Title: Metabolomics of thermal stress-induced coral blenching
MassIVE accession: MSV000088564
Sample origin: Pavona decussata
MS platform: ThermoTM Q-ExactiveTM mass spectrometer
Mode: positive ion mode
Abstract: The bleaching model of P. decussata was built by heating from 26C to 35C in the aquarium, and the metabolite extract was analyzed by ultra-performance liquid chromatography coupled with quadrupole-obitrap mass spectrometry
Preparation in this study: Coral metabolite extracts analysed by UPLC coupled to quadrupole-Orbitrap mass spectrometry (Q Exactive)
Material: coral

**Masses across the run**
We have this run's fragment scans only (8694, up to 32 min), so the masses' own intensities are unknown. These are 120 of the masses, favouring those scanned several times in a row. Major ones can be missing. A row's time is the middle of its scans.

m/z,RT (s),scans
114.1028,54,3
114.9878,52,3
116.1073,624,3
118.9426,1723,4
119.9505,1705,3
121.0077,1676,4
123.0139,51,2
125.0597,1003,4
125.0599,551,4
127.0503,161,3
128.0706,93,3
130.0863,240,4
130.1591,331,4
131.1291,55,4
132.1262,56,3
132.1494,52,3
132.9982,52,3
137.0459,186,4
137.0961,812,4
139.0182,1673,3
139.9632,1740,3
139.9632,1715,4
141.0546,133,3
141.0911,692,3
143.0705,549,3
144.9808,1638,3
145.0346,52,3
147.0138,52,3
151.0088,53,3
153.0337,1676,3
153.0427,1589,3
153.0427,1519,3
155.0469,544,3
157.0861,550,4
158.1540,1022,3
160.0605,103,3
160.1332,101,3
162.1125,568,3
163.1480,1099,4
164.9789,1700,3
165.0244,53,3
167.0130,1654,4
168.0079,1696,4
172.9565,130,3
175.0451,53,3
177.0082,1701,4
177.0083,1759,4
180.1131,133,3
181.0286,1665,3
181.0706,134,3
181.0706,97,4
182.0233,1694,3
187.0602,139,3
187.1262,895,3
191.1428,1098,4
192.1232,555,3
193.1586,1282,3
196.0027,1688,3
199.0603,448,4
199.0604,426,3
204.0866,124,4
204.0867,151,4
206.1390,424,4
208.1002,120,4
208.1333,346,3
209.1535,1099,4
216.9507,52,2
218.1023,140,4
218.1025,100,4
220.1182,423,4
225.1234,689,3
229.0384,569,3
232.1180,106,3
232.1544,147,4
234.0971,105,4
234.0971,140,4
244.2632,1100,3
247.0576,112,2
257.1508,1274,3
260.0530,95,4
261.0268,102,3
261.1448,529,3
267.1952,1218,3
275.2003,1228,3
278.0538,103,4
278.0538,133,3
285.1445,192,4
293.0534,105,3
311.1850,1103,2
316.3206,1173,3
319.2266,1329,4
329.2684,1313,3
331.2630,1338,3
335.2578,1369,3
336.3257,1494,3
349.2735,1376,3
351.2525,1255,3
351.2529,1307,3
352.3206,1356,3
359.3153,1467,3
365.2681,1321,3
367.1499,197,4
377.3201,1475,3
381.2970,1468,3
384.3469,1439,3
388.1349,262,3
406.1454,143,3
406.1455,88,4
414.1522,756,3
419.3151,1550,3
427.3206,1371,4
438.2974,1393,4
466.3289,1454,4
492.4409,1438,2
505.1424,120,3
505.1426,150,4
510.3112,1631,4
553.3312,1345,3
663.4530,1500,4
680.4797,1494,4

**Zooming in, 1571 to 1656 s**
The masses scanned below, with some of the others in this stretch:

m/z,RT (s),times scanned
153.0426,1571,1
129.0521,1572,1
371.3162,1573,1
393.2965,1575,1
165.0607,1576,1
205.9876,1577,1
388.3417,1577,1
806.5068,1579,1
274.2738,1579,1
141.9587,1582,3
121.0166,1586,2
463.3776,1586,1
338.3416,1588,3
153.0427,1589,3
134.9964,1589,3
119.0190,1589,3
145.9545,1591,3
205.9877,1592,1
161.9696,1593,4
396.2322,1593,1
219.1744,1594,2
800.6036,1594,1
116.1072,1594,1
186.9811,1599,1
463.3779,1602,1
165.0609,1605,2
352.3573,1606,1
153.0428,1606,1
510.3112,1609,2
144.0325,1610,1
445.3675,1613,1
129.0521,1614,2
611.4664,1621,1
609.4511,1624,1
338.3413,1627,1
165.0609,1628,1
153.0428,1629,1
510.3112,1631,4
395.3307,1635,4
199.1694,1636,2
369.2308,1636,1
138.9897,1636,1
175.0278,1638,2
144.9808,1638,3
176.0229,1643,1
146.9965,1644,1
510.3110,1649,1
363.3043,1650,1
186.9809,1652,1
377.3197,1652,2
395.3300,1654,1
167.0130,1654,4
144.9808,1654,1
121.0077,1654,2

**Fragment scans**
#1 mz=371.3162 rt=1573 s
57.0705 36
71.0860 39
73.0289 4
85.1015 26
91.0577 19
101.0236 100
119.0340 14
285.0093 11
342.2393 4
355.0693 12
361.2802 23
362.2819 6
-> Ion C22H43O4+, likely [M+H]+ of C22H42O4; structure open.
Candidates for C22H42O4 [M+H]+, with the chance of each:
- 4-octadecoxy-4-oxobutanoic acid, CCCCCCCCCCCCCCCCCCOC(=O)CCC(=O)O: 0.14
- 1-O-ethyl 4-O-hexadecyl butanedioate, CCCCCCCCCCCCCCCCOC(=O)CCC(=O)OCC: 0.07
- none of these: 0.79
Assigned peaks:
- 119.0340: C4H7O4+
- 101.0236: C4H5O3+
- 85.1015: C6H13+
- 73.0289: C3H5O2+
- 71.0860: C5H11+
- 57.0705: C4H9+

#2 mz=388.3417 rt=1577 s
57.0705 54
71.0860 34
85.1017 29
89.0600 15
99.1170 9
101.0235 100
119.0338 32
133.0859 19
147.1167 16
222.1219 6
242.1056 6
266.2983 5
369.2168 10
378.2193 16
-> Elutes with scan 1, and the two masses fit one molecule, C22H42O4, as [M+H]+ there and [M+NH4]+ here. So this ion is probably C22H46NO4+.
Candidates for C22H42O4 [M+NH4]+, with the chance of each:
- 4-octadecoxy-4-oxobutanoic acid, CCCCCCCCCCCCCCCCCCOC(=O)CCC(=O)O: 0.13
- 4-(16-methylheptadecoxy)-4-oxobutanoic acid, CC(C)CCCCCCCCCCCCCCCOC(=O)CCC(=O)O: 0.09
- 4-O-(2,4-dimethylpentan-3-yl) 1-O-undecyl butanedioate, CCCCCCCCCCCOC(=O)CCC(=O)OC(C(C)C)C(C)C: 0.03
- none of these: 0.75
Assigned peaks:
- 147.1167: C11H15+
- 119.0338: C4H7O4+
- 101.0235: C4H5O3+
- 99.1170: C7H15+
- 85.1017: C6H13+
- 71.0860: C5H11+
- 57.0705: C4H9+

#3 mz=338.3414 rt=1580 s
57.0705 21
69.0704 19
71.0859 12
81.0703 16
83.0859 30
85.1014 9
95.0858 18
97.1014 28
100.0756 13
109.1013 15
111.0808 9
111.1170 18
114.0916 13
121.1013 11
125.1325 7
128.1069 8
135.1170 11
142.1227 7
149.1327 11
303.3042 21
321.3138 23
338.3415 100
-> [M+H]+ of FA 22:1 amide, C22H43NO; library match, given at the level the spectrum supports. The chain is known only by its carbons and double bonds.
Assigned peaks:
- 338.3415: precursor
- 303.3042: C22H39+ (H2O + NH3 lost)
- 149.1327: C11H17+
- 142.1227: C8H16NO+
- 135.1170: C10H15+
- 128.1069: C7H14NO+
- 125.1325: C9H17+
- 121.1013: C9H13+
- 114.0916: C6H12NO+
- 111.1170: C8H15+
- 111.0808: C7H11O+
- 109.1013: C8H13+
- 100.0756: C5H10NO+
- 97.1014: C7H13+
- 95.0858: C7H11+
- 85.1014: C6H13+
- 83.0859: C6H11+
- 81.0703: C6H9+
- 71.0859: C5H11+
- 69.0704: C5H9+
- 57.0705: C4H9+

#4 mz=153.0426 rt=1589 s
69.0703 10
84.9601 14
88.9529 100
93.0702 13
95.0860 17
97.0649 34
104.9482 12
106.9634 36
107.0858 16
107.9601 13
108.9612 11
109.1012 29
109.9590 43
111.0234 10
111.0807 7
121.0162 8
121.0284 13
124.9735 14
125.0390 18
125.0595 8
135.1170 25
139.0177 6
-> Formula: undetermined. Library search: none.

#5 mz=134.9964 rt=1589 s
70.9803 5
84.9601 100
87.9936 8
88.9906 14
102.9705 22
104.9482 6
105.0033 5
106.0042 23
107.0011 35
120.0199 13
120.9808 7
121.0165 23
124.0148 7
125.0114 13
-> Likely metal adduct ion.

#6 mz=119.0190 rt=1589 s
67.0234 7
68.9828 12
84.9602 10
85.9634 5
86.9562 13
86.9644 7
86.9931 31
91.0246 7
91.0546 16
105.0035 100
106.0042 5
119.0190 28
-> Reads as magnesium adduct ion (MgC2H7O4+).

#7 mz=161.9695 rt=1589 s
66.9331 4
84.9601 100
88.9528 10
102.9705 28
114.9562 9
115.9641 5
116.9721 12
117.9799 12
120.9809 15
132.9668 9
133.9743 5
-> Likely inorganic or metal-containing ion.

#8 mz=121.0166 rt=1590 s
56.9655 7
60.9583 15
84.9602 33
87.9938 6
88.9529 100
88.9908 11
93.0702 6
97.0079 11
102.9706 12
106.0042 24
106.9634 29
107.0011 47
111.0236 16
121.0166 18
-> Precursor loses CH4O to 88.9908. Formula: undetermined. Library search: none.

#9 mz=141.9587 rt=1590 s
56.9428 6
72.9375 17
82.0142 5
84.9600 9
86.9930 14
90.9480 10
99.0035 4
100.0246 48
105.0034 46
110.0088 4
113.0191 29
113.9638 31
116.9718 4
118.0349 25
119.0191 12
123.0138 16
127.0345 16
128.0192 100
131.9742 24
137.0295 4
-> Reads as iron adduct ion (FeC3H4NO2+).

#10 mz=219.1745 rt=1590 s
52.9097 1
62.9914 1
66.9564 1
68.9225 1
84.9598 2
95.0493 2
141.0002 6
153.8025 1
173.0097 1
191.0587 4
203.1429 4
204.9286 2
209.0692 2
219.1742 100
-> Best ion formula, uncertain: C15H23O+. A better scan would help confirm this.

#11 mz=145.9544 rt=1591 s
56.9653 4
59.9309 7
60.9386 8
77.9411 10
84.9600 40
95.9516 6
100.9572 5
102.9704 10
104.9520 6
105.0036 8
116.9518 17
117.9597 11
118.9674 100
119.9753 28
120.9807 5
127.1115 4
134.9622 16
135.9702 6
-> Likely inorganic or metal-containing ion.

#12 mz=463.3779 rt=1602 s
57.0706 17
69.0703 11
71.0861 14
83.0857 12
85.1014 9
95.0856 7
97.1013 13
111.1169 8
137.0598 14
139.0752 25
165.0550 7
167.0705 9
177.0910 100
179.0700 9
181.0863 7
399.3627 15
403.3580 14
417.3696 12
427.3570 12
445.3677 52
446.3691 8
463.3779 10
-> The ion is C29H51O4+.
Assigned peaks:
- 463.3779: precursor
- 445.3677: C29H49O3+ (H2O lost)
- 427.3570: C29H47O2+ (2 H2O lost)
- 403.3580: C27H47O2+ (C2H4O2 lost)
- 399.3627: C28H47O+ (CH2O2 + H2O lost)
- 181.0863: C10H13O3+
- 179.0700: C10H11O3+
- 177.0910: C11H13O2+
- 167.0705: C9H11O3+
- 165.0550: C9H9O3+
- 139.0752: C8H11O2+
- 137.0598: C8H9O2+
- 111.1169: C8H15+
- 97.1013: C7H13+
- 95.0856: C7H11+
- 85.1014: C6H13+
- 83.0857: C6H11+
- 71.0861: C5H11+
- 69.0703: C5H9+
- 57.0706: C4H9+

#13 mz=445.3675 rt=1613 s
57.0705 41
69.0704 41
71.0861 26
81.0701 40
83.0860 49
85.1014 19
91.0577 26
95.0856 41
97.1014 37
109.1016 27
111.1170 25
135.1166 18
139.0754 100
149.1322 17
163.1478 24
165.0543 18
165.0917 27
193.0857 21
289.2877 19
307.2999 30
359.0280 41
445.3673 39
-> The ion is C29H49O3+.
Assigned peaks:
- 445.3673: precursor
- 307.2999: C21H39O+
- 193.0857: C11H13O3+
- 165.0917: C10H13O2+
- 165.0543: C9H9O3+
- 163.1478: C12H19+
- 149.1322: C11H17+
- 139.0754: C8H11O2+
- 135.1166: C10H15+
- 111.1170: C8H15+
- 109.1016: C8H13+
- 97.1014: C7H13+
- 95.0856: C7H11+
- 85.1014: C6H13+
- 83.0860: C6H11+
- 81.0701: C6H9+
- 71.0861: C5H11+
- 69.0704: C5H9+
- 57.0705: C4H9+

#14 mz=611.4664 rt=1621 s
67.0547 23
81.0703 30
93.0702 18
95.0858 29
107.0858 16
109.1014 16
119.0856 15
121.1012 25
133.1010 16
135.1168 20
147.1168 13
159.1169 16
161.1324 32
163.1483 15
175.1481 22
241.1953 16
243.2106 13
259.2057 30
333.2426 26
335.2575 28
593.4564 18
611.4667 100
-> Ion C39H63O5+, likely [M+H]+ of C39H62O5; structure open.
Assigned peaks:
- 611.4667: precursor
- 593.4564: C39H61O4+ (H2O lost)
- 335.2575: C21H35O3+
- 333.2426: C21H33O3+
- 259.2057: C18H27O+
- 243.2106: C18H27+
- 241.1953: C18H25+
- 175.1481: C13H19+
- 163.1483: C12H19+
- 161.1324: C12H17+
- 159.1169: C12H15+
- 147.1168: C11H15+
- 135.1168: C10H15+
- 133.1010: C10H13+
- 121.1012: C9H13+
- 119.0856: C9H11+
- 109.1014: C8H13+
- 107.0858: C8H11+
- 95.0858: C7H11+
- 93.0702: C7H9+
- 81.0703: C6H9+
- 67.0547: C5H7+

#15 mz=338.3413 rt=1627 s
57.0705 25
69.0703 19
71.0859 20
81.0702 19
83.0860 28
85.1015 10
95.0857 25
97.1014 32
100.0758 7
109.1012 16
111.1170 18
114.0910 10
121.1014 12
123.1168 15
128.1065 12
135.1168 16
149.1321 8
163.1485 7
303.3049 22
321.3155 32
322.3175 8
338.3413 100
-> Ion C22H44NO+, likely [M+H]+ of C22H43NO; structure open. Class: Fatty Acyls.
Assigned peaks:
- 338.3413: precursor
- 321.3155: C22H41O+ (NH3 lost)
- 303.3049: C22H39+ (H2O + NH3 lost)
- 163.1485: C12H19+
- 149.1321: C11H17+
- 135.1168: C10H15+
- 128.1065: C7H14NO+
- 123.1168: C9H15+
- 121.1014: C9H13+
- 114.0910: C6H12NO+
- 111.1170: C8H15+
- 109.1012: C8H13+
- 100.0758: C5H10NO+
- 97.1014: C7H13+
- 95.0857: C7H11+
- 85.1015: C6H13+
- 83.0860: C6H11+
- 81.0702: C6H9+
- 71.0859: C5H11+
- 69.0703: C5H9+
- 57.0705: C4H9+

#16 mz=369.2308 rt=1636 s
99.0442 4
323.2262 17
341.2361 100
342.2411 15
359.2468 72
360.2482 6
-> Precursor loses CO to 341.2361, CH2O2 to 323.2262. Formula: undetermined. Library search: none.

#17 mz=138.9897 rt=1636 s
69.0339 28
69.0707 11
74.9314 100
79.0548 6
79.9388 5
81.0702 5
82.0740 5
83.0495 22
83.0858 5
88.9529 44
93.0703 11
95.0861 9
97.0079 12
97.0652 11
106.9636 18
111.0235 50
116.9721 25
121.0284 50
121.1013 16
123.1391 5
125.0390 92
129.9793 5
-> Precursor loses CH4O to 106.9636. Formula: undetermined. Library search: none.

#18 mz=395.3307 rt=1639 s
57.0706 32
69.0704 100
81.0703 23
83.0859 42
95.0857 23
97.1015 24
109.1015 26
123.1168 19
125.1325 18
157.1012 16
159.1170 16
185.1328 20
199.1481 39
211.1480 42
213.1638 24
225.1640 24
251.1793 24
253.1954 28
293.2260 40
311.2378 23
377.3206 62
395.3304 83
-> Ion C28H43O+, likely [M+H]+ of C28H42O; structure open.
Candidates, with the chance of each:
- CC(C)C(C)C=CC(C)C1CC=C2C3=C(CCC21C)C1(C)CCC(O)CC1=CC3 as [M+H]+: 0.22
- Cerevisterol, CC(C)C(C)C=CC(C)C1CCC2C3=CC(O)C4(O)CC(O)CCC4(C)C3CCC21C as [M+H-2H2O]+: 0.14
- none of these: 0.64
Assigned peaks:
- 395.3304: precursor
- 377.3206: C28H41+ (H2O lost)
- 311.2378: C22H31O+ (C6H12 lost)
- 293.2260: C22H29+
- 253.1954: C19H25+
- 251.1793: C19H23+
- 225.1640: C17H21+
- 213.1638: C16H21+
- 211.1480: C16H19+
- 199.1481: C15H19+
- 185.1328: C14H17+
- 159.1170: C12H15+
- 157.1012: C12H13+
- 125.1325: C9H17+
- 123.1168: C9H15+
- 109.1015: C8H13+
- 97.1015: C7H13+
- 95.0857: C7H11+
- 83.0859: C6H11+
- 81.0703: C6H9+
- 69.0704: C5H9+
- 57.0706: C4H9+

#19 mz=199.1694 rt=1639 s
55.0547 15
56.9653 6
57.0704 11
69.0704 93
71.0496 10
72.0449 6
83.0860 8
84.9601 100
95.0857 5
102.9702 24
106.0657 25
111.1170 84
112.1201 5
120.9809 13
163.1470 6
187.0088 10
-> The ion is C12H23O2+.
Candidates, with the chance of each:
- CC(C)C(=O)OCC(C)(C)C(O)C(C)C as [M+H-H2O]+: 0.16
- (1-hydroxy-2,2,4-trimethylpentan-3-yl) 2-methylpropanoate, CC(C)C(=O)OC(C(C)C)C(C)(C)CO as [M+H-H2O]+: 0.07
- [(Z)-oct-5-enyl] 2-methylpropanoate, CCC=CCCCCOC(=O)C(C)C as [M+H]+: 0.04
- none of these: 0.73
Assigned peaks:
- 111.1170: C8H15+ (C4H8O2 lost)
- 95.0857: C7H11+
- 83.0860: C6H11+
- 71.0496: C4H7O+
- 69.0704: C5H9+
- 57.0704: C4H9+
- 55.0547: C4H7+

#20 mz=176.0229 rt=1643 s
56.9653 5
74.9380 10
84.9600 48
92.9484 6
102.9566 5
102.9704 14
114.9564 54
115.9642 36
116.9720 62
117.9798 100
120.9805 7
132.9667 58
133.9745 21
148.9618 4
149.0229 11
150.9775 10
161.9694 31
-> Likely inorganic or metal-containing ion.

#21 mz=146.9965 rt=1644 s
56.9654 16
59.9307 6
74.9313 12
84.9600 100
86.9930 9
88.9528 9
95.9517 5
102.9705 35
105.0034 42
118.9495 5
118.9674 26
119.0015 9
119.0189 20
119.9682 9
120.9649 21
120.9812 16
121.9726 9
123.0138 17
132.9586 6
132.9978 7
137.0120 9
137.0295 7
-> Likely inorganic or metal-containing ion.

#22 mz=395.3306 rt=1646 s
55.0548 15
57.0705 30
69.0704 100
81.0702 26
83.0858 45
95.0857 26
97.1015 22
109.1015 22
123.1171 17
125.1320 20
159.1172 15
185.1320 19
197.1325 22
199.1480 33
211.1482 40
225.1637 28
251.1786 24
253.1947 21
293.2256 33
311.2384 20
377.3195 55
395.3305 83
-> Ion C28H43O+, likely [M+H]+ of C28H42O; structure open.
Candidates, with the chance of each:
- CC(C)C(C)C=CC(C)C1CC=C2C3=C(CCC21C)C1(C)CCC(O)CC1=CC3 as [M+H]+: 0.22
- Cerevisterol, CC(C)C(C)C=CC(C)C1CCC2C3=CC(O)C4(O)CC(O)CCC4(C)C3CCC21C as [M+H-2H2O]+: 0.14
- none of these: 0.64
Assigned peaks:
- 395.3305: precursor
- 377.3195: C28H41+ (H2O lost)
- 311.2384: C22H31O+ (C6H12 lost)
- 253.1947: C19H25+
- 225.1637: C17H21+
- 211.1482: C16H19+
- 199.1480: C15H19+
- 197.1325: C15H17+
- 185.1320: C14H17+
- 159.1172: C12H15+
- 125.1320: C9H17+
- 123.1171: C9H15+
- 109.1015: C8H13+
- 97.1015: C7H13+
- 95.0857: C7H11+
- 83.0858: C6H11+
- 81.0702: C6H9+
- 69.0704: C5H9+
- 57.0705: C4H9+
- 55.0548: C4H7+

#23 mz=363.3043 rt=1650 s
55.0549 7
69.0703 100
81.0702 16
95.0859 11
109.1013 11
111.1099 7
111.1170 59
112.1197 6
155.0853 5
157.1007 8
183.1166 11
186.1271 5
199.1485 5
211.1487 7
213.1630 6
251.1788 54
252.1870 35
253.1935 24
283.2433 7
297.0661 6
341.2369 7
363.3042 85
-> The ion is C27H39+. Class: Steroids and steroid derivatives.
Assigned peaks:
- 363.3042: precursor
- 283.2433: C21H31+ (C6H8 lost)
- 252.1870: C19H24+•
- 211.1487: C16H19+
- 199.1485: C15H19+
- 183.1166: C14H15+
- 157.1007: C12H13+
- 155.0853: C12H11+
- 111.1170: C8H15+
- 109.1013: C8H13+
- 95.0859: C7H11+
- 81.0702: C6H9+
- 69.0703: C5H9+
- 55.0549: C4H7+

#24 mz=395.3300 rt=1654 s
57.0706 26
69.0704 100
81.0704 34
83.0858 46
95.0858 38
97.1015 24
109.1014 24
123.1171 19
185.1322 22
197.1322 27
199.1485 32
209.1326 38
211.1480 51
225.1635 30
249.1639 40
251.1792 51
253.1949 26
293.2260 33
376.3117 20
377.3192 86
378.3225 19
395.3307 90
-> The ion is C28H43O+.
Assigned peaks:
- 395.3307: precursor
- 376.3117: C28H40+•
- 293.2260: C22H29+
- 253.1949: C19H25+
- 251.1792: C19H23+
- 225.1635: C17H21+
- 211.1480: C16H19+
- 209.1326: C16H17+
- 199.1485: C15H19+
- 197.1322: C15H17+
- 185.1322: C14H17+
- 123.1171: C9H15+
- 109.1014: C8H13+
- 97.1015: C7H13+
- 95.0858: C7H11+
- 83.0858: C6H11+
- 81.0704: C6H9+
- 69.0704: C5H9+
- 57.0706: C4H9+

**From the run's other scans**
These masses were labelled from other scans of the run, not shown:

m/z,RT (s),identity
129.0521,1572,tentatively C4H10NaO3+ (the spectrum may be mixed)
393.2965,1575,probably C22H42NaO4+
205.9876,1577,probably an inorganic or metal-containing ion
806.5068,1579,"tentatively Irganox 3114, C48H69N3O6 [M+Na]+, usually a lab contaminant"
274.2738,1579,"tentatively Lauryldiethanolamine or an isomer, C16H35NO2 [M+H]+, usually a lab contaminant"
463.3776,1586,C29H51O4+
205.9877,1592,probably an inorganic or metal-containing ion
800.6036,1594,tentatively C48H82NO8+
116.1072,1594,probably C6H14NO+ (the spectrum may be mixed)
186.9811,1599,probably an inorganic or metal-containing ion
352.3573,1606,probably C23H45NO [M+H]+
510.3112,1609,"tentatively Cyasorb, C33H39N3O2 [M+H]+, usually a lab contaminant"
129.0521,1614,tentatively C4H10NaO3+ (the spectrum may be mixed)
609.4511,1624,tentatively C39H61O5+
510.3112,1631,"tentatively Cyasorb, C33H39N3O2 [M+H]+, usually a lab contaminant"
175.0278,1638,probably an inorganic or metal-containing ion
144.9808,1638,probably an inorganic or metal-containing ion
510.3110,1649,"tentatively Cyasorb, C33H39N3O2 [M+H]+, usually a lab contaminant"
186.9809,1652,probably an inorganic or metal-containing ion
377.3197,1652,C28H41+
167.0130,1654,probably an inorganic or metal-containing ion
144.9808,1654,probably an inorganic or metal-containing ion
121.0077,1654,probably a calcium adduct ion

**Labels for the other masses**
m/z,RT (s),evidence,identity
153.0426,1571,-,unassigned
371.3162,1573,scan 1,probably C22H42O4 [M+H]+
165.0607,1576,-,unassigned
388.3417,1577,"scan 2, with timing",probably [M+NH4]+ of the molecule that gives 371.3162 (C22H42O4)
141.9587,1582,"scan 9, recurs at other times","probably an iron adduct ion (perhaps background, or a peak's tail)"
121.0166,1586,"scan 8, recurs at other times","unassigned (perhaps background, or a peak's tail)"
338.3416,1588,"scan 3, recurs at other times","putatively FA 22:1 amide, C22H43NO [M+H]+, usually a lab contaminant (perhaps background, or a peak's tail)"
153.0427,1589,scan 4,unassigned
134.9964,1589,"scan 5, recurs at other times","probably a metal adduct ion (perhaps background, or a peak's tail)"
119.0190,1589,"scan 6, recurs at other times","probably a magnesium adduct ion (perhaps background, or a peak's tail)"
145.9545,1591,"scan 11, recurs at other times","probably an inorganic or metal-containing ion (perhaps background, or a peak's tail)"
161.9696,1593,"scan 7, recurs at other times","probably an inorganic or metal-containing ion (perhaps background, or a peak's tail)"
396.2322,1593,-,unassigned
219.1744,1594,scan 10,tentatively C15H23O+
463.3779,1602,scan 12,C29H51O4+
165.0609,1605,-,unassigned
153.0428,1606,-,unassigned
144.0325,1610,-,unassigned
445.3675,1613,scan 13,C29H49O3+
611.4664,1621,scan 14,probably C39H62O5 [M+H]+
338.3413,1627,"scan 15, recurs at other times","probably C22H43NO [M+H]+ (perhaps background, or a peak's tail)"
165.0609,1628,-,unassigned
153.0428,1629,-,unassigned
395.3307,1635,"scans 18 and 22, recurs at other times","probably C28H42O [M+H]+ (perhaps background, or a peak's tail)"
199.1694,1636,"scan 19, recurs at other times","C12H23O2+ (perhaps background, or a peak's tail)"
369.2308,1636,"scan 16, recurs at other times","unassigned (perhaps background, or a peak's tail)"
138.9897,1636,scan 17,unassigned
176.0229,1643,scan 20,probably an inorganic or metal-containing ion
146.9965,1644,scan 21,probably an inorganic or metal-containing ion
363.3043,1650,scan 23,C27H39+
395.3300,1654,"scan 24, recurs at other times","C28H43O+ (perhaps background, or a peak's tail)"

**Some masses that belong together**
- At 1573 s, 2 masses probably come from one molecule, C22H42O4: 371.3162 [M+H]+ and 388.3417 [M+NH4]+.